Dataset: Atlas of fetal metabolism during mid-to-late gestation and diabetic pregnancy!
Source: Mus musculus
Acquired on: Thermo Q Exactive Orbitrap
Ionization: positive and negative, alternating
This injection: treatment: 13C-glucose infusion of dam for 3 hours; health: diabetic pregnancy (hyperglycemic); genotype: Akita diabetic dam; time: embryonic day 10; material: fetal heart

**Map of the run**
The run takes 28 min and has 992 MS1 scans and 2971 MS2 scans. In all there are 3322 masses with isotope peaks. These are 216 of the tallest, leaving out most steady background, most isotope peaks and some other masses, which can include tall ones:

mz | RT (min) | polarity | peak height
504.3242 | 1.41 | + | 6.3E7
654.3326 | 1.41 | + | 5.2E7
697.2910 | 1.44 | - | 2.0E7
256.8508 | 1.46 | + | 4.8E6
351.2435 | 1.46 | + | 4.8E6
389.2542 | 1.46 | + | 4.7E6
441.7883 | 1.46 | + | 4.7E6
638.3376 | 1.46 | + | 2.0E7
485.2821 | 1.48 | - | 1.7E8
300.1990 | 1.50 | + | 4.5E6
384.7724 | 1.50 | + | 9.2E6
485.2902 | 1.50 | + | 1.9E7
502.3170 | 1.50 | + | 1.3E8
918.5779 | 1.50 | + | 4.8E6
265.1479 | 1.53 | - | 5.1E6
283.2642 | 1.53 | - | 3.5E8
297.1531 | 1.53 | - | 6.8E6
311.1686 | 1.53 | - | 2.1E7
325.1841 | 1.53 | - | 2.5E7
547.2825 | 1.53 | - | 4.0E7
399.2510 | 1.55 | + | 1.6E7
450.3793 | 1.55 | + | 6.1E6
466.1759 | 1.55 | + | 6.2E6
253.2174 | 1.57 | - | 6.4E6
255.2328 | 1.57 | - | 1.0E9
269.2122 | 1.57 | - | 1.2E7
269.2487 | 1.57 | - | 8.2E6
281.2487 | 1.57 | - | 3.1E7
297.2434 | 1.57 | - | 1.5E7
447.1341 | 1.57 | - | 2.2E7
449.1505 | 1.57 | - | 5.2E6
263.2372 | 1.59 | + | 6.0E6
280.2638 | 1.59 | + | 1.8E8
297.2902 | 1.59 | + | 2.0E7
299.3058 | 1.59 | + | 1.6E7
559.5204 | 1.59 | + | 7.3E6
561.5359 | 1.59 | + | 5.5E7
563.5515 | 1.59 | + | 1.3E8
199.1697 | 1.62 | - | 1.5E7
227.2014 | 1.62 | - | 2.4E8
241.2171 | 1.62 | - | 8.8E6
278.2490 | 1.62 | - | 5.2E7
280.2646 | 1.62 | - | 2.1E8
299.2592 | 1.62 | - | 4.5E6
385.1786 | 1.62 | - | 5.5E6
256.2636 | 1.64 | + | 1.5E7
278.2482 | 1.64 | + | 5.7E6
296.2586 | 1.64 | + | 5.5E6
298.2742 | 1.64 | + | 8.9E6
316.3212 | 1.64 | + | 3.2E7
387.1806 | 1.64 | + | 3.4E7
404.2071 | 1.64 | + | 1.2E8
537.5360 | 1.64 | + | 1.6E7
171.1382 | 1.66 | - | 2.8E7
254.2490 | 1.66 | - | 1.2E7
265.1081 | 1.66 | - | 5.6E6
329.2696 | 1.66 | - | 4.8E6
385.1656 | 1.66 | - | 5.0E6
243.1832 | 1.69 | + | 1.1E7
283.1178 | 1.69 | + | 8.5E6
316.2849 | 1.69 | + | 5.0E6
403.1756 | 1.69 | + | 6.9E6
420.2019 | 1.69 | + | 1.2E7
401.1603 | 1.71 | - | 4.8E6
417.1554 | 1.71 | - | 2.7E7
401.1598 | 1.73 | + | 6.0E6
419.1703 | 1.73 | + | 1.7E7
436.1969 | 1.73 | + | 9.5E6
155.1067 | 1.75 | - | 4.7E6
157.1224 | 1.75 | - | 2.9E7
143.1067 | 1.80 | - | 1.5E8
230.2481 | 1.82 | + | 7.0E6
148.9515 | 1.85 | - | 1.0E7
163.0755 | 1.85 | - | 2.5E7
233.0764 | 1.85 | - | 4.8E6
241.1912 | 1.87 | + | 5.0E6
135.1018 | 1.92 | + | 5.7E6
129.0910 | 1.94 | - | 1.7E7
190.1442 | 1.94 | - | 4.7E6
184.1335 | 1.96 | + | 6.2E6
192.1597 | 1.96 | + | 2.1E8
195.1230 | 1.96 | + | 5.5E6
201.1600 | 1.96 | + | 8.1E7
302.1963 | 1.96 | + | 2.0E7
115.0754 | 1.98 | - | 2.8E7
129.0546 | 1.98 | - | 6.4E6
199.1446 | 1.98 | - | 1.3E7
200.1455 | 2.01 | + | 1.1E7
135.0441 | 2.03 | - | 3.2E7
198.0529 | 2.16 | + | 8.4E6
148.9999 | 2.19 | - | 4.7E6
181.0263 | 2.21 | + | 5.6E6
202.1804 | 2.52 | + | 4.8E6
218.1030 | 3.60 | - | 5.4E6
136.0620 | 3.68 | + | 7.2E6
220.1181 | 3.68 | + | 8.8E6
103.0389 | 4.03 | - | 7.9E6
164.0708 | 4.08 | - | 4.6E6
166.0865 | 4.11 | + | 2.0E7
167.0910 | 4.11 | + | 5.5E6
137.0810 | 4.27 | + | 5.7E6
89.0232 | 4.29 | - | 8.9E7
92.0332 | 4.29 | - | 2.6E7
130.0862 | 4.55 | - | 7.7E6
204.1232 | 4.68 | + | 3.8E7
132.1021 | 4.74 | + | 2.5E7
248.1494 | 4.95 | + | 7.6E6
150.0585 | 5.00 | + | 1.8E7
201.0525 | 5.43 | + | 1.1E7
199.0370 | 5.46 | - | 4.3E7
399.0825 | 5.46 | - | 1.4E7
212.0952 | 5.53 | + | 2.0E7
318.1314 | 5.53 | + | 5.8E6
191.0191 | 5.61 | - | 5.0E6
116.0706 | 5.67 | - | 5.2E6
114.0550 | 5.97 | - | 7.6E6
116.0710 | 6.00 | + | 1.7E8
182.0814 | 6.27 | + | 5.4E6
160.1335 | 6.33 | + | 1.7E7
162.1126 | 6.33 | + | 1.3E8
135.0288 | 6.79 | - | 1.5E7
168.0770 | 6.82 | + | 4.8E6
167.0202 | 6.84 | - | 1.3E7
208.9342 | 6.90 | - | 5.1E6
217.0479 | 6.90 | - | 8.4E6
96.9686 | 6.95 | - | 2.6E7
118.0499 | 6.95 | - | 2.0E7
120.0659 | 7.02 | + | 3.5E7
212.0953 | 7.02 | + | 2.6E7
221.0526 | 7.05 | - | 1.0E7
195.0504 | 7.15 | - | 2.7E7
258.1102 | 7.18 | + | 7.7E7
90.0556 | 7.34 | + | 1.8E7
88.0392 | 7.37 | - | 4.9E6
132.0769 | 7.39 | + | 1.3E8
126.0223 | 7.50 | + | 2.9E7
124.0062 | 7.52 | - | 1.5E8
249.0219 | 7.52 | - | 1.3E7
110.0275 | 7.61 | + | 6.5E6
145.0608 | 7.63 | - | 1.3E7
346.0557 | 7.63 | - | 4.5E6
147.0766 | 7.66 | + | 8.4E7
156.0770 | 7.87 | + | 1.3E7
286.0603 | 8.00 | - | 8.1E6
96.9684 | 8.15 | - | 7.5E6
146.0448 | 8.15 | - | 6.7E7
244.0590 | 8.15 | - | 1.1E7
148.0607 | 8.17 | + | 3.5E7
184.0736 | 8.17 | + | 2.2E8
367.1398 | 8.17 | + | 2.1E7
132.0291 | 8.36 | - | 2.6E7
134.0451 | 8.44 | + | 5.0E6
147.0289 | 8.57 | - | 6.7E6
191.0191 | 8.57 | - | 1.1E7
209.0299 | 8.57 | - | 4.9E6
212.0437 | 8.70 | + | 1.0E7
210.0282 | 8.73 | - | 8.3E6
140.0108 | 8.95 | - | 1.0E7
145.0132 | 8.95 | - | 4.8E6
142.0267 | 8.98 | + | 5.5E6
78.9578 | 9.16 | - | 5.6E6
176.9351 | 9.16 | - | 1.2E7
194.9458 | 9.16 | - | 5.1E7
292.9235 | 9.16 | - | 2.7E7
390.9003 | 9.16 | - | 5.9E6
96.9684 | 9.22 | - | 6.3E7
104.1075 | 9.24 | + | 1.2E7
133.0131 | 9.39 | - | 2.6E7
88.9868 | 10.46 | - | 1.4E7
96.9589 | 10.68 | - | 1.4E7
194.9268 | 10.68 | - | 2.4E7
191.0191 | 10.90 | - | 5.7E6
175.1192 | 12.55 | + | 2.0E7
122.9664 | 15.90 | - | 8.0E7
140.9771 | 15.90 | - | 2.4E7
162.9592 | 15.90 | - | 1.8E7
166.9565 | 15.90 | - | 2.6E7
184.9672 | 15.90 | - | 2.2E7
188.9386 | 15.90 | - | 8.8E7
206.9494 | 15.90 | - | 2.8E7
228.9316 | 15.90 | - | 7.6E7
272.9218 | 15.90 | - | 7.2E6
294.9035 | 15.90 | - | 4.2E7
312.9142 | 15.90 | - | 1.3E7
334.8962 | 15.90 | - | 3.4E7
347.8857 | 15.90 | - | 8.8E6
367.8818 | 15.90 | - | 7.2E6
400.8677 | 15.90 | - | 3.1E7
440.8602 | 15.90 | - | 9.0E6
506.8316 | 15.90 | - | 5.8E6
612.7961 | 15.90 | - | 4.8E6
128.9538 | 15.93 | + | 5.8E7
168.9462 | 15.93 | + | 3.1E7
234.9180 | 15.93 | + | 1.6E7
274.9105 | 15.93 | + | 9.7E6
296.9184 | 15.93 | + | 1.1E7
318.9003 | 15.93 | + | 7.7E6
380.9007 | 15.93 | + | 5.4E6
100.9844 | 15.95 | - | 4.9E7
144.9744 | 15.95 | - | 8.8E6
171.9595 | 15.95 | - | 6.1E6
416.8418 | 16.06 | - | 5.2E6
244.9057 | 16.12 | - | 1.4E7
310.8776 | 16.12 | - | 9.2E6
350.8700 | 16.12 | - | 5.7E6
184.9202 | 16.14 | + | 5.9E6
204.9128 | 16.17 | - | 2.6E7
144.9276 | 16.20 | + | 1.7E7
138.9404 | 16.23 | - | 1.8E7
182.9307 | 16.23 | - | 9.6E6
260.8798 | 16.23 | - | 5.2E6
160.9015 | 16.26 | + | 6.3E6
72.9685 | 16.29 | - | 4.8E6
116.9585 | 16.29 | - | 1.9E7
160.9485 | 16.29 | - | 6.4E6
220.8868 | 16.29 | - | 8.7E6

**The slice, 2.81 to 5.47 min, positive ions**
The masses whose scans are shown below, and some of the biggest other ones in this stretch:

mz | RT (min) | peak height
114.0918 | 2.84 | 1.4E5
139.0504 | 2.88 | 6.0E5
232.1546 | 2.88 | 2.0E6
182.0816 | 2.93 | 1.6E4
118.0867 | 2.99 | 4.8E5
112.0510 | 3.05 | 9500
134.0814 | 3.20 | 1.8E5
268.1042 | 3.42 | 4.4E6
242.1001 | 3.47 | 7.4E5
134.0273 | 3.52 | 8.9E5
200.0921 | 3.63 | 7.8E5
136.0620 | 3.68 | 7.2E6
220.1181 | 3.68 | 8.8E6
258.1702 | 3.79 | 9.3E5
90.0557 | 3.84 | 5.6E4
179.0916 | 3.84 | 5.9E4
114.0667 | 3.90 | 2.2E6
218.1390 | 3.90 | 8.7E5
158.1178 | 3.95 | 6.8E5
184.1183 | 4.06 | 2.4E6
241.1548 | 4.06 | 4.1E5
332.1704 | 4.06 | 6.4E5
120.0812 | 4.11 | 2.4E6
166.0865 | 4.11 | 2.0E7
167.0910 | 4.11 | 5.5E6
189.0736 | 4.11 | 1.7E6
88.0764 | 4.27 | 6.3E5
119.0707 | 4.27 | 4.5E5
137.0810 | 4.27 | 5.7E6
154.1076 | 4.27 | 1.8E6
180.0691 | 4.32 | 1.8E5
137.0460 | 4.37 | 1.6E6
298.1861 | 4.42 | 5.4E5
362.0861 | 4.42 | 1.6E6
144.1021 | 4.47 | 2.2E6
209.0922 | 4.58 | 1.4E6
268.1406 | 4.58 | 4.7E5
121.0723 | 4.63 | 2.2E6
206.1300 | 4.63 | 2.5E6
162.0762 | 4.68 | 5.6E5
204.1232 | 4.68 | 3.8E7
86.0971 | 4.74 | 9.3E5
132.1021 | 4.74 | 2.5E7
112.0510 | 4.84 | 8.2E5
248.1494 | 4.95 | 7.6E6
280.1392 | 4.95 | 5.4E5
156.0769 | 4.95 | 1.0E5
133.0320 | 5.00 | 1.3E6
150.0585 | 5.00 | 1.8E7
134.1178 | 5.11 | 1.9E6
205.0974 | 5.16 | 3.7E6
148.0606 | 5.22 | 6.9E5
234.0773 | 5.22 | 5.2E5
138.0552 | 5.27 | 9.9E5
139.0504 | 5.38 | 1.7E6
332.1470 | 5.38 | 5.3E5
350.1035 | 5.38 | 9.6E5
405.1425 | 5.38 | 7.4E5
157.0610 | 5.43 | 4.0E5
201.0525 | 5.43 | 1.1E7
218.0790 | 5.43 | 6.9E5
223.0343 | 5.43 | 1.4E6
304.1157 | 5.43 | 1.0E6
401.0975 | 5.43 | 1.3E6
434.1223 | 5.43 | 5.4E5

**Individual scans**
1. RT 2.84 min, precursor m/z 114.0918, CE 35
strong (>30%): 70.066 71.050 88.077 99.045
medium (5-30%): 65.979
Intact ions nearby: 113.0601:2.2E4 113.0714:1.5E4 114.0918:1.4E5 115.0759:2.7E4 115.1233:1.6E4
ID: C6H12NO+; most likely C6H11NO as [M+H]+. No structure assigned. Estimated probability 0.77.
Annotated peaks: m/z 70.066 C4H8N+ (C2H4O lost) | m/z 71.050 C4H7O+ (C2H5N lost) | m/z 88.077 C4H10NO+ (C2H2 lost)
Structure candidates for C6H11NO [M+H]+, most likely first: 2,4,5-trimethyl-2,5-dihydro-1,3-oxazole, CC1=NC(C)OC1C: 14% | N-(2-ethenoxyethyl)ethanimine, C=COCCN=CC: 4% | not listed: 82%

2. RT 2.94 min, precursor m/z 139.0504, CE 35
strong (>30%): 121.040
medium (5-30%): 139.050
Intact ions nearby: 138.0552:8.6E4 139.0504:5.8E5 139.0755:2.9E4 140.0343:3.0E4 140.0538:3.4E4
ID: C6H7N2O2+; most likely C6H6N2O2 as [M+H]+. No structure assigned. Estimated probability 0.79.
Annotated peaks: m/z 121.040 C6H5N2O+ (H2O lost) | m/z 139.050 C6H7N2O2+ precursor
Structure candidates for C6H6N2O2 [M+H]+, most likely first: Urocanic acid, O=C(O)C=Cc1cnc[nH]1: 38% | 2-aminonicotinic acid, Nc1ncccc1C(=O)O: 10% | 4-aminonicotinic acid, Nc1ccncc1C(=O)O: 6% | not listed: 46%

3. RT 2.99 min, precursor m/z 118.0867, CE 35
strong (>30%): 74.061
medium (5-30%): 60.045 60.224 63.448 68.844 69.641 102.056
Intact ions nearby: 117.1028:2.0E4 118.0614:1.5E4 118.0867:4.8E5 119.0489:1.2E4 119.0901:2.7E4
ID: Ion formula C5H12NO2+; adduct and structure open. Estimated probability 0.98.
Annotated peaks: m/z 60.045 C2H6NO+ (C3H6O lost) | m/z 74.061 C3H8NO+ (C2H4O lost) | m/z 102.056 C4H8NO2+ (CH4 lost)

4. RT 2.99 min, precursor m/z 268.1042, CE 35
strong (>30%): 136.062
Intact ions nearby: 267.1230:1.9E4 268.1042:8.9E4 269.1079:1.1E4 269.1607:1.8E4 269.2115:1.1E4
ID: [M+H]+ of C10H13N5O4, probably Adenosine, Nc1ncnc2c1ncn2C1OC(CO)C(O)C1O. Estimated probability 0.74. Class: Purine nucleosides.
Annotated peaks: m/z 136.062 C5H6N5+ protonated adenine
Structure candidates for C10H13N5O4 [M+H]+, most likely first: Adenosine, Nc1ncnc2c1ncn2C1OC(CO)C(O)C1O: 74% | not listed: 26%

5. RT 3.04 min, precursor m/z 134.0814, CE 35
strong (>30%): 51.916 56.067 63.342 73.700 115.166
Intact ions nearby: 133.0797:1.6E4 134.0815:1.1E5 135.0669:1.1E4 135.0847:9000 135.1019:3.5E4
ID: Ion formula C5H12NO3+; adduct and structure open. This scan alone may not settle the call. Some main peaks are unassigned, so the spectrum may be mixed.

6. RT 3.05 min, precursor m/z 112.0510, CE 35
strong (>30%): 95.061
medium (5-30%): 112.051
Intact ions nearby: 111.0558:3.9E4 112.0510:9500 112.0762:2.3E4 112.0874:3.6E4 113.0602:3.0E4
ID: Ion formula C4H6N3O+; adduct and structure open. This scan alone may not settle the call. Some main peaks are unassigned, so the spectrum may be mixed. The spectrum may be mixed.

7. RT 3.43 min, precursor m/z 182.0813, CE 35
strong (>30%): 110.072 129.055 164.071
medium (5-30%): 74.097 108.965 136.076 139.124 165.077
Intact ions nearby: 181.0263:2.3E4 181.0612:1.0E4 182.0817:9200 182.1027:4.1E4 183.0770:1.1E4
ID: Losses from the precursor: H2O to 164.071. Low-mass fragments fit 136.076 C8H10NO+, 129.055 C6H9O3+, 74.097 C4H12N+. Possible markers: 136.076 (tyrosine immonium). No formula scored well. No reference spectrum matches. The spectrum may be mixed.

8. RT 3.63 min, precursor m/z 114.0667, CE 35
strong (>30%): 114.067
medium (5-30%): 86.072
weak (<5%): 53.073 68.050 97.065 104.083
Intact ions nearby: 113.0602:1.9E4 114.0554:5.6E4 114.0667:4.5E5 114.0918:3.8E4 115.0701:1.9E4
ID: C4H8N3O+; most likely C4H7N3O as [M+H]+. No structure assigned. Estimated probability 0.86.
Annotated peaks: m/z 86.072 C3H8N3+ (CO lost) | m/z 114.067 C4H8N3O+ precursor
Structure candidates for C4H7N3O [M+H]+, most likely first: Creatinine, Cn1cc(O)nc1N: 23% | not listed: 77%

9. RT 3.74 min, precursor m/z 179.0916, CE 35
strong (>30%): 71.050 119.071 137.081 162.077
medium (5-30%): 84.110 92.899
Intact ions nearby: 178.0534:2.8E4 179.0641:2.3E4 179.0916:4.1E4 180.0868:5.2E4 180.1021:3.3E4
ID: Ion formula probably C7H15O5+. Some main peaks are unassigned, so the spectrum may be mixed. The spectrum may be mixed.

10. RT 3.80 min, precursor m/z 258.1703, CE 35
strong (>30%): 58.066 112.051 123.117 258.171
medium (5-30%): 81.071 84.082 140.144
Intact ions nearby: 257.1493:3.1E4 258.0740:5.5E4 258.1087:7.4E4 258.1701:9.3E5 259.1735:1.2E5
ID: Ion formula probably C13H24NO4+. Estimated probability 0.50.
Annotated peaks: m/z 58.066 C3H8N+ | m/z 81.071 C6H9+ | m/z 84.082 C5H10N+ | m/z 123.117 C9H15+ | m/z 140.144 C9H18N+ | m/z 258.171 C13H24NO4+ precursor
Structure candidates for C13H23NO4 [M+H]+, most likely first: 4-oxo-4-(2,2,6,6-tetramethylpiperidin-4-yl)oxybutanoic acid, CC1(C)CC(OC(=O)CCC(=O)O)CC(C)(C)N1: 43% | not listed: 57%

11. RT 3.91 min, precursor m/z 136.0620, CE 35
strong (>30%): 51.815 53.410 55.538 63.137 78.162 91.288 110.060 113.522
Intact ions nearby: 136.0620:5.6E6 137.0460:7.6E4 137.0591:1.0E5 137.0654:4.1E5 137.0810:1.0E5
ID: Ion formula probably C5H6N5+. This scan alone may not settle the call. Some main peaks are unassigned, so the spectrum may be mixed.

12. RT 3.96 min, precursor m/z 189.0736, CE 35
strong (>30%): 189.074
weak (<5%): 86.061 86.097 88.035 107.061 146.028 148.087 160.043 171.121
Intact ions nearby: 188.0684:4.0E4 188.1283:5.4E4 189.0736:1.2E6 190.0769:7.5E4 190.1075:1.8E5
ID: Low-mass fragments fit 86.061 C4H8NO+. No formula scored well. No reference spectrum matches.

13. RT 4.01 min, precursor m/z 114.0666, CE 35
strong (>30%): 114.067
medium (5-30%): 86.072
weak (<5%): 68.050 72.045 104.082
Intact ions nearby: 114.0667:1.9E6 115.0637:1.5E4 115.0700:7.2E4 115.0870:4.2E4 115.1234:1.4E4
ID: [M+H]+ of C4H7N3O, probably Creatinine, CN1CC(=O)NC1=N. Estimated probability 0.71.
Annotated peaks: m/z 72.045 C3H6NO+ (CH2N2 lost) | m/z 86.072 C3H8N3+ (CO lost) | m/z 114.067 C4H8N3O+ precursor
Structure candidates, most likely first: Creatinine, CN1CC(=O)NC1=N as [M+H]+: 71% | Creatine, CN(CC(=O)O)C(=N)N as [M+H-H2O]+: 5% | not listed: 24%

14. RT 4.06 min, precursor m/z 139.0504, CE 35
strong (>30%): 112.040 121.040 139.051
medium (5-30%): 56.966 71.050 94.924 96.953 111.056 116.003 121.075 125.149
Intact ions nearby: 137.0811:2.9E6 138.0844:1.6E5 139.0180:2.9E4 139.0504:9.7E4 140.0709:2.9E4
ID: C6H7N2O2+; most likely C6H6N2O2 as [M+H]+. No structure assigned. Estimated probability 0.81.
Annotated peaks: m/z 71.050 C4H7O+ (C2N2O lost) | m/z 111.056 C5H7N2O+ (CO lost) | m/z 112.040 C5H6NO2+ (HCN lost) | m/z 121.040 C6H5N2O+ (H2O lost) | m/z 139.051 C6H7N2O2+ precursor
Structure candidates for C6H6N2O2 [M+H]+, most likely first: 2-aminonicotinic acid, Nc1ncccc1C(=O)O: 25% | 5H-1,3-diazepine-6-carboxylic acid, O=C(O)C1=CN=CN=CC1: 5% | not listed: 70%

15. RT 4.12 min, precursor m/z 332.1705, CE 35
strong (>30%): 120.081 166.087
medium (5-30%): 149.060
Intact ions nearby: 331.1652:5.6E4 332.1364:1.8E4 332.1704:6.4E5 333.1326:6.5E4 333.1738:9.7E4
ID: Formula candidates: C15H26NO7+ 0.87. Under C15H26NO7+: assigned ions: 166.087 C9H12NO2+, 149.060 C9H9O2+. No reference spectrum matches.

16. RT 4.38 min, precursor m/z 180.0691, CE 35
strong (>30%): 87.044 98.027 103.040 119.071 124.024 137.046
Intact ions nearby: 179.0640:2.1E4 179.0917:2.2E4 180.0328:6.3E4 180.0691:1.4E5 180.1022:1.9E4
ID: Ion formula probably C6H14NO3S+. Estimated probability 0.50.
Annotated peaks: m/z 87.044 C4H7O2+ (C2H7NOS lost) | m/z 103.040 C4H7O3+ (C2H7NS lost) | m/z 119.071 C5H11O3+ (CH3NS lost)

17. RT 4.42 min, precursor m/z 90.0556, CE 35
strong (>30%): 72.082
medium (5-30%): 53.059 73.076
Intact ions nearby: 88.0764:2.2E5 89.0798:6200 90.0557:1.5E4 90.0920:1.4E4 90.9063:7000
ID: Ion formula C3H8NO2+; adduct and structure open. This scan alone may not settle the call. Some main peaks are unassigned, so the spectrum may be mixed.

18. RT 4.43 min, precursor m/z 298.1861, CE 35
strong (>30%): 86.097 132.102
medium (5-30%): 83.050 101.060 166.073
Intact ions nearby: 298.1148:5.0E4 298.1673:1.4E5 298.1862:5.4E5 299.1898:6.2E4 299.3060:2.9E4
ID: Ion formula probably C12H28NO7+. This spectrum alone may not be enough to confirm it. Estimated probability 0.74.
Annotated peaks: m/z 83.050 C5H7O+ | m/z 101.060 C5H9O2+

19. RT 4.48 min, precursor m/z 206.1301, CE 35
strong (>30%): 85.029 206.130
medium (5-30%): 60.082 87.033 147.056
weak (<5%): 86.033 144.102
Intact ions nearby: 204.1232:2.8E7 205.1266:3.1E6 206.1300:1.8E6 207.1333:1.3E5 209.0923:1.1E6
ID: Ion formula C9H18NO4+; adduct and structure open. The selected precursor is its M+2 isotope peak. Estimated probability 0.96.

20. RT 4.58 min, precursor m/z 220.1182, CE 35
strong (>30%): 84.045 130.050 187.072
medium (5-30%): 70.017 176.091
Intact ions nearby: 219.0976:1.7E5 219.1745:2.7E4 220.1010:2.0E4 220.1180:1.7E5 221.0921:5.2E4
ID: C9H18NO5+; most likely C9H17NO5 as [M+H]+. No structure assigned. Estimated probability 0.91.
Annotated peaks: m/z 84.045 C4H6NO+ | m/z 130.050 C5H8NO3+ (C4H10O2 lost) | m/z 176.091 C7H14NO4+ (C2H4O lost)

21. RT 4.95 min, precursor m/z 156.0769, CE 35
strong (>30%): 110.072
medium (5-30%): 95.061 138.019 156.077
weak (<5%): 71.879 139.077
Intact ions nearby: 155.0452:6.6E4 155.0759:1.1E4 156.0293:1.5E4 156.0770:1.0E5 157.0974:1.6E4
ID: [M+H]+ of C6H9N3O2; probably histidine, NC(Cc1c[nH]cn1)C(=O)O or a near isomer. Estimated probability 0.78. Class: Carboxylic acids and derivatives.
Annotated peaks: m/z 95.061 C5H7N2+ (CH3NO2 lost) | m/z 110.072 C5H8N3+ (CH2O2 lost) | m/z 156.077 C6H10N3O2+ precursor
Structure candidates for C6H9N3O2 [M+H]+, most likely first: histidine, NC(Cc1c[nH]cn1)C(=O)O: 44% | not listed: 56%

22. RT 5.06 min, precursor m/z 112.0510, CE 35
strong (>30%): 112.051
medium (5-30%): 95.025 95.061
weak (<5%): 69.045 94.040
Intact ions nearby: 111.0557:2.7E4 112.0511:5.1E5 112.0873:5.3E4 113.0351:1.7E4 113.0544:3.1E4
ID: Ion formula C4H6N3O+; adduct and structure open.

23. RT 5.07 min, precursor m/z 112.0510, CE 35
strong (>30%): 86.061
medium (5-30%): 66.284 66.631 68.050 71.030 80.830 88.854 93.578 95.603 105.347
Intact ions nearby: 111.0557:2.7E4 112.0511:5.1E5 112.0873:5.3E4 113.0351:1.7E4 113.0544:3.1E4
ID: Ion formula C4H6N3O+; adduct and structure open. This scan alone may not settle the call. Some main peaks are unassigned, so the spectrum may be mixed.

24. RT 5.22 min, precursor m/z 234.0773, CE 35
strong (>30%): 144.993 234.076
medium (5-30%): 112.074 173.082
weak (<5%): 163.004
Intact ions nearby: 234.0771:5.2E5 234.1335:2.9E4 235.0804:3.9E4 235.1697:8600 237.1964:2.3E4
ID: C7H17NNaO4S+; most likely C7H17NO4S as [M+Na]+. No structure assigned. Estimated probability 0.87. Class: Organic sulfonic acids and derivatives.
Annotated peaks: m/z 112.074 C4H11NNaO+ | m/z 144.993 C3H6NaO3S+ (C4H11NO lost) | m/z 163.004 C3H8NaO4S+ (C4H9N lost) | m/z 234.076 C7H17NNaO4S+ precursor
Structure candidates for C7H17NO4S [M+Na]+, most likely first: C[N+](C)(CCO)CCCS(=O)(=O)[O-]: 32% | not listed: 68%

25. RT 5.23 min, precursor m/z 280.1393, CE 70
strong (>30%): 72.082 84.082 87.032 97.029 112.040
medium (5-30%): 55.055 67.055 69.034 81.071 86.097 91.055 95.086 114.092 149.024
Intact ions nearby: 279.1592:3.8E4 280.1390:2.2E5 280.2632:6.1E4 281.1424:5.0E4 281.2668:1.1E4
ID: C11H22NO7+; most likely C11H21NO7 as [M+H]+. No structure assigned. Estimated probability 0.93. Class: Carboxylic acids and derivatives. This scan alone may not settle the call.
Annotated peaks: m/z 55.055 C4H7+ | m/z 67.055 C5H7+ | m/z 69.034 C4H5O+ | m/z 72.082 C4H10N+ | m/z 81.071 C6H9+ | m/z 84.082 C5H10N+ | m/z 86.097 C5H12N+ | m/z 91.055 C7H7+ | m/z 95.086 C7H11+ | m/z 97.029 C5H5O2+ | m/z 112.040 C5H6NO2+ | m/z 114.092 C6H12NO+ | m/z 149.024 C8H5O3+
Structure candidates for C11H21NO7 [M+H]+, most likely first: N-(1-Deoxy-1-fructosyl)valine, CC(C)C(NCC1(O)OC(CO)C(O)C1O)C(=O)O: 14% | CC(C)C(NCC(=O)C(O)C(O)C(O)CO)C(=O)O: 7% | N-(1-deoxy-fructopyranos-1-yl)-valine betaine, CC(C)C(NCC1(O)OCC(O)C(O)C1O)C(=O)O: 6% | not listed: 73%

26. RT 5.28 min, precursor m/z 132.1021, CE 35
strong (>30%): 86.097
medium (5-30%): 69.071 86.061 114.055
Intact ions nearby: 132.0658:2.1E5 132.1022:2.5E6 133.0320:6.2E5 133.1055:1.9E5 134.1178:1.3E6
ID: C6H14NO2+; most likely C6H13NO2 as [M+H]+. No structure assigned. Estimated probability 0.85. Class: Carboxylic acids and derivatives.
Annotated peaks: m/z 69.071 C5H9+ (CH5NO2 lost) | m/z 86.061 C4H8NO+ (C2H6O lost) | m/z 86.097 C5H12N+ (CH2O2 lost)
Structure candidates for C6H13NO2 [M+H]+, most likely first: Leucine, CC(C)CC(N)C(=O)O: 27% | CCCC(C)(N)C(=O)O: 4% | Norleucine, CCCCC(N)C(=O)O: 3% | not listed: 66%

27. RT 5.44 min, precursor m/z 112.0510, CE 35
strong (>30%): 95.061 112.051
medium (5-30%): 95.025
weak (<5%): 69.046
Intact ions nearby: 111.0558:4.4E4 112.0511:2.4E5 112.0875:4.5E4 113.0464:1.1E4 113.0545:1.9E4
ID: Ion formula C4H6N3O+; adduct and structure open.

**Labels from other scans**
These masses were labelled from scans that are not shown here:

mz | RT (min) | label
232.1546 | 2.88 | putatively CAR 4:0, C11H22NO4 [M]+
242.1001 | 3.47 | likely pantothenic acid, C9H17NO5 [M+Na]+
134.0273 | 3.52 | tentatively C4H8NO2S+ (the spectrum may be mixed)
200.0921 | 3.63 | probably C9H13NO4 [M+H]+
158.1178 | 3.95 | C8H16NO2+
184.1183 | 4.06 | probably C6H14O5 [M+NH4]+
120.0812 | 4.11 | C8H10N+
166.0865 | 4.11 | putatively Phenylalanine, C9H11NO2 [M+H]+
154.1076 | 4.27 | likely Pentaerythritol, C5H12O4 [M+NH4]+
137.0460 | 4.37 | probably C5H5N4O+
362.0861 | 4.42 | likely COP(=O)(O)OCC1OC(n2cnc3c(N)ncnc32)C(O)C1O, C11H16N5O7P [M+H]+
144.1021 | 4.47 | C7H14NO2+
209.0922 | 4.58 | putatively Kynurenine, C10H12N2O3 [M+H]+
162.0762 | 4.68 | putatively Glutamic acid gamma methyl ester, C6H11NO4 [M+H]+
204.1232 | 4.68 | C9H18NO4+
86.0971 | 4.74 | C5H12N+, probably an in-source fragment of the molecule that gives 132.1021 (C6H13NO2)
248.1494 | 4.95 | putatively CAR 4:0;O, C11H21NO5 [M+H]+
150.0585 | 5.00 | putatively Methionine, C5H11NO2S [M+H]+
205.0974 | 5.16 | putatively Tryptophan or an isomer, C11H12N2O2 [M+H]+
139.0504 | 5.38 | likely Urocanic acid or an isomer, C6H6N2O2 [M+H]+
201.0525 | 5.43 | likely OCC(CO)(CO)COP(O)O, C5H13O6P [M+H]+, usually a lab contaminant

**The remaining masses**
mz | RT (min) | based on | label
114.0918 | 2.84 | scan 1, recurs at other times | probably C6H11NO [M+H]+ (perhaps background, or a peak's tail)
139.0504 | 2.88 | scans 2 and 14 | probably C6H6N2O2 [M+H]+
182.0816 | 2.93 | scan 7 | unassigned
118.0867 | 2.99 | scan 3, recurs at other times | C5H12NO2+ (perhaps background, or a peak's tail)
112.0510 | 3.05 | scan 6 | probably C4H6N3O+ (the spectrum may be mixed)
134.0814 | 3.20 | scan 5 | probably C5H12NO3+ (the spectrum may be mixed)
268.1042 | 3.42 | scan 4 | likely Adenosine, C10H13N5O4 [M+H]+
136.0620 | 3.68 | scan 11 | tentatively C5H6N5+ (the spectrum may be mixed)
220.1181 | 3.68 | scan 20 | probably C9H17NO5 [M+H]+
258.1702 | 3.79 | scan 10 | tentatively C13H24NO4+
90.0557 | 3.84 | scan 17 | probably C3H8NO2+ (the spectrum may be mixed)
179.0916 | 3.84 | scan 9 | tentatively C7H15O5+ (the spectrum may be mixed)
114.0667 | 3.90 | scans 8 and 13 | likely Creatinine, C4H7N3O [M+H]+
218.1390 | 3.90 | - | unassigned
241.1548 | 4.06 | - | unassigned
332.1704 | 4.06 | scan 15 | unassigned
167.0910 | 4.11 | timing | probably [M+H]+ of the molecule that gives 184.1183 (C6H14O5)
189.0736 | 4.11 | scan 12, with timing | probably [M+Na]+ of the molecule that gives 184.1183 (C6H14O5)
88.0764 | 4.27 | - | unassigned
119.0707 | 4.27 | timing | probably [M+H-H2O]+ of the molecule that gives 154.1076 (likely Pentaerythritol)
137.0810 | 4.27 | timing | probably [M+H]+ of the molecule that gives 154.1076 (likely Pentaerythritol)
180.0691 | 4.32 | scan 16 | tentatively C6H14NO3S+
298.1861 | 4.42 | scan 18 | tentatively C12H28NO7+
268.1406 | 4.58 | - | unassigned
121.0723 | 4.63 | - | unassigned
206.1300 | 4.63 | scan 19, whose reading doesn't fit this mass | unassigned
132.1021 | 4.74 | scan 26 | probably C6H13NO2 [M+H]+
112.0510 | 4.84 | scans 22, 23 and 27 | probably C4H6N3O+
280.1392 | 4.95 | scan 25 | probably C11H21NO7 [M+H]+
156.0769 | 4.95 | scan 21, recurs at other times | likely histidine or an isomer, C6H9N3O2 [M+H]+ (perhaps background, or a peak's tail)
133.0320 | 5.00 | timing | probably [M+H-NH3]+ of the molecule that gives 150.0585 (putatively Methionine)
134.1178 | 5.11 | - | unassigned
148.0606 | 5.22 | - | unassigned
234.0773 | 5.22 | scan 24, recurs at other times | probably C7H17NO4S [M+Na]+ (perhaps background, or a peak's tail)
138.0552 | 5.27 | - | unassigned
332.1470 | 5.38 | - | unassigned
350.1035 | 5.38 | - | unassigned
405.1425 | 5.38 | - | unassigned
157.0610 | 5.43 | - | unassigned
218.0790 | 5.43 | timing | probably [M+NH4]+ of the molecule that gives 201.0525 (likely OCC(CO)(CO)COP(O)O), usually a lab contaminant
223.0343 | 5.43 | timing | probably [M+Na]+ of the molecule that gives 201.0525 (likely OCC(CO)(CO)COP(O)O), usually a lab contaminant
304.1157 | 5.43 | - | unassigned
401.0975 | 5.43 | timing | probably [2M+H]+ of the molecule that gives 201.0525 (likely OCC(CO)(CO)COP(O)O), usually a lab contaminant
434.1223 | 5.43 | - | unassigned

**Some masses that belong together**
- At 4.06 min, 3 masses probably come from one molecule, C6H14O5: 184.1183 [M+NH4]+, 167.0910 [M+H]+ and 189.0736 [M+Na]+.
- At 4.27 min, 3 masses probably come from one molecule, likely Pentaerythritol (C5H12O4): 154.1076 [M+NH4]+, 137.0810 [M+H]+ and 119.0707 [M+H-H2O]+.
- At 4.74 min, 2 masses probably come from one molecule, C6H13NO2: 132.1021 [M+H]+ and 86.0971 fragment.
- At 5.00 min, 2 masses probably come from one molecule, putatively Methionine (C5H11NO2S): 150.0585 [M+H]+ and 133.0320 [M+H-NH3]+.
- At 5.43 min, 4 masses probably come from one molecule, likely OCC(CO)(CO)COP(O)O (C5H13O6P), usually a lab contaminant: 201.0525 [M+H]+, 223.0343 [M+Na]+, 218.0790 [M+NH4]+ and 401.0975 [2M+H]+.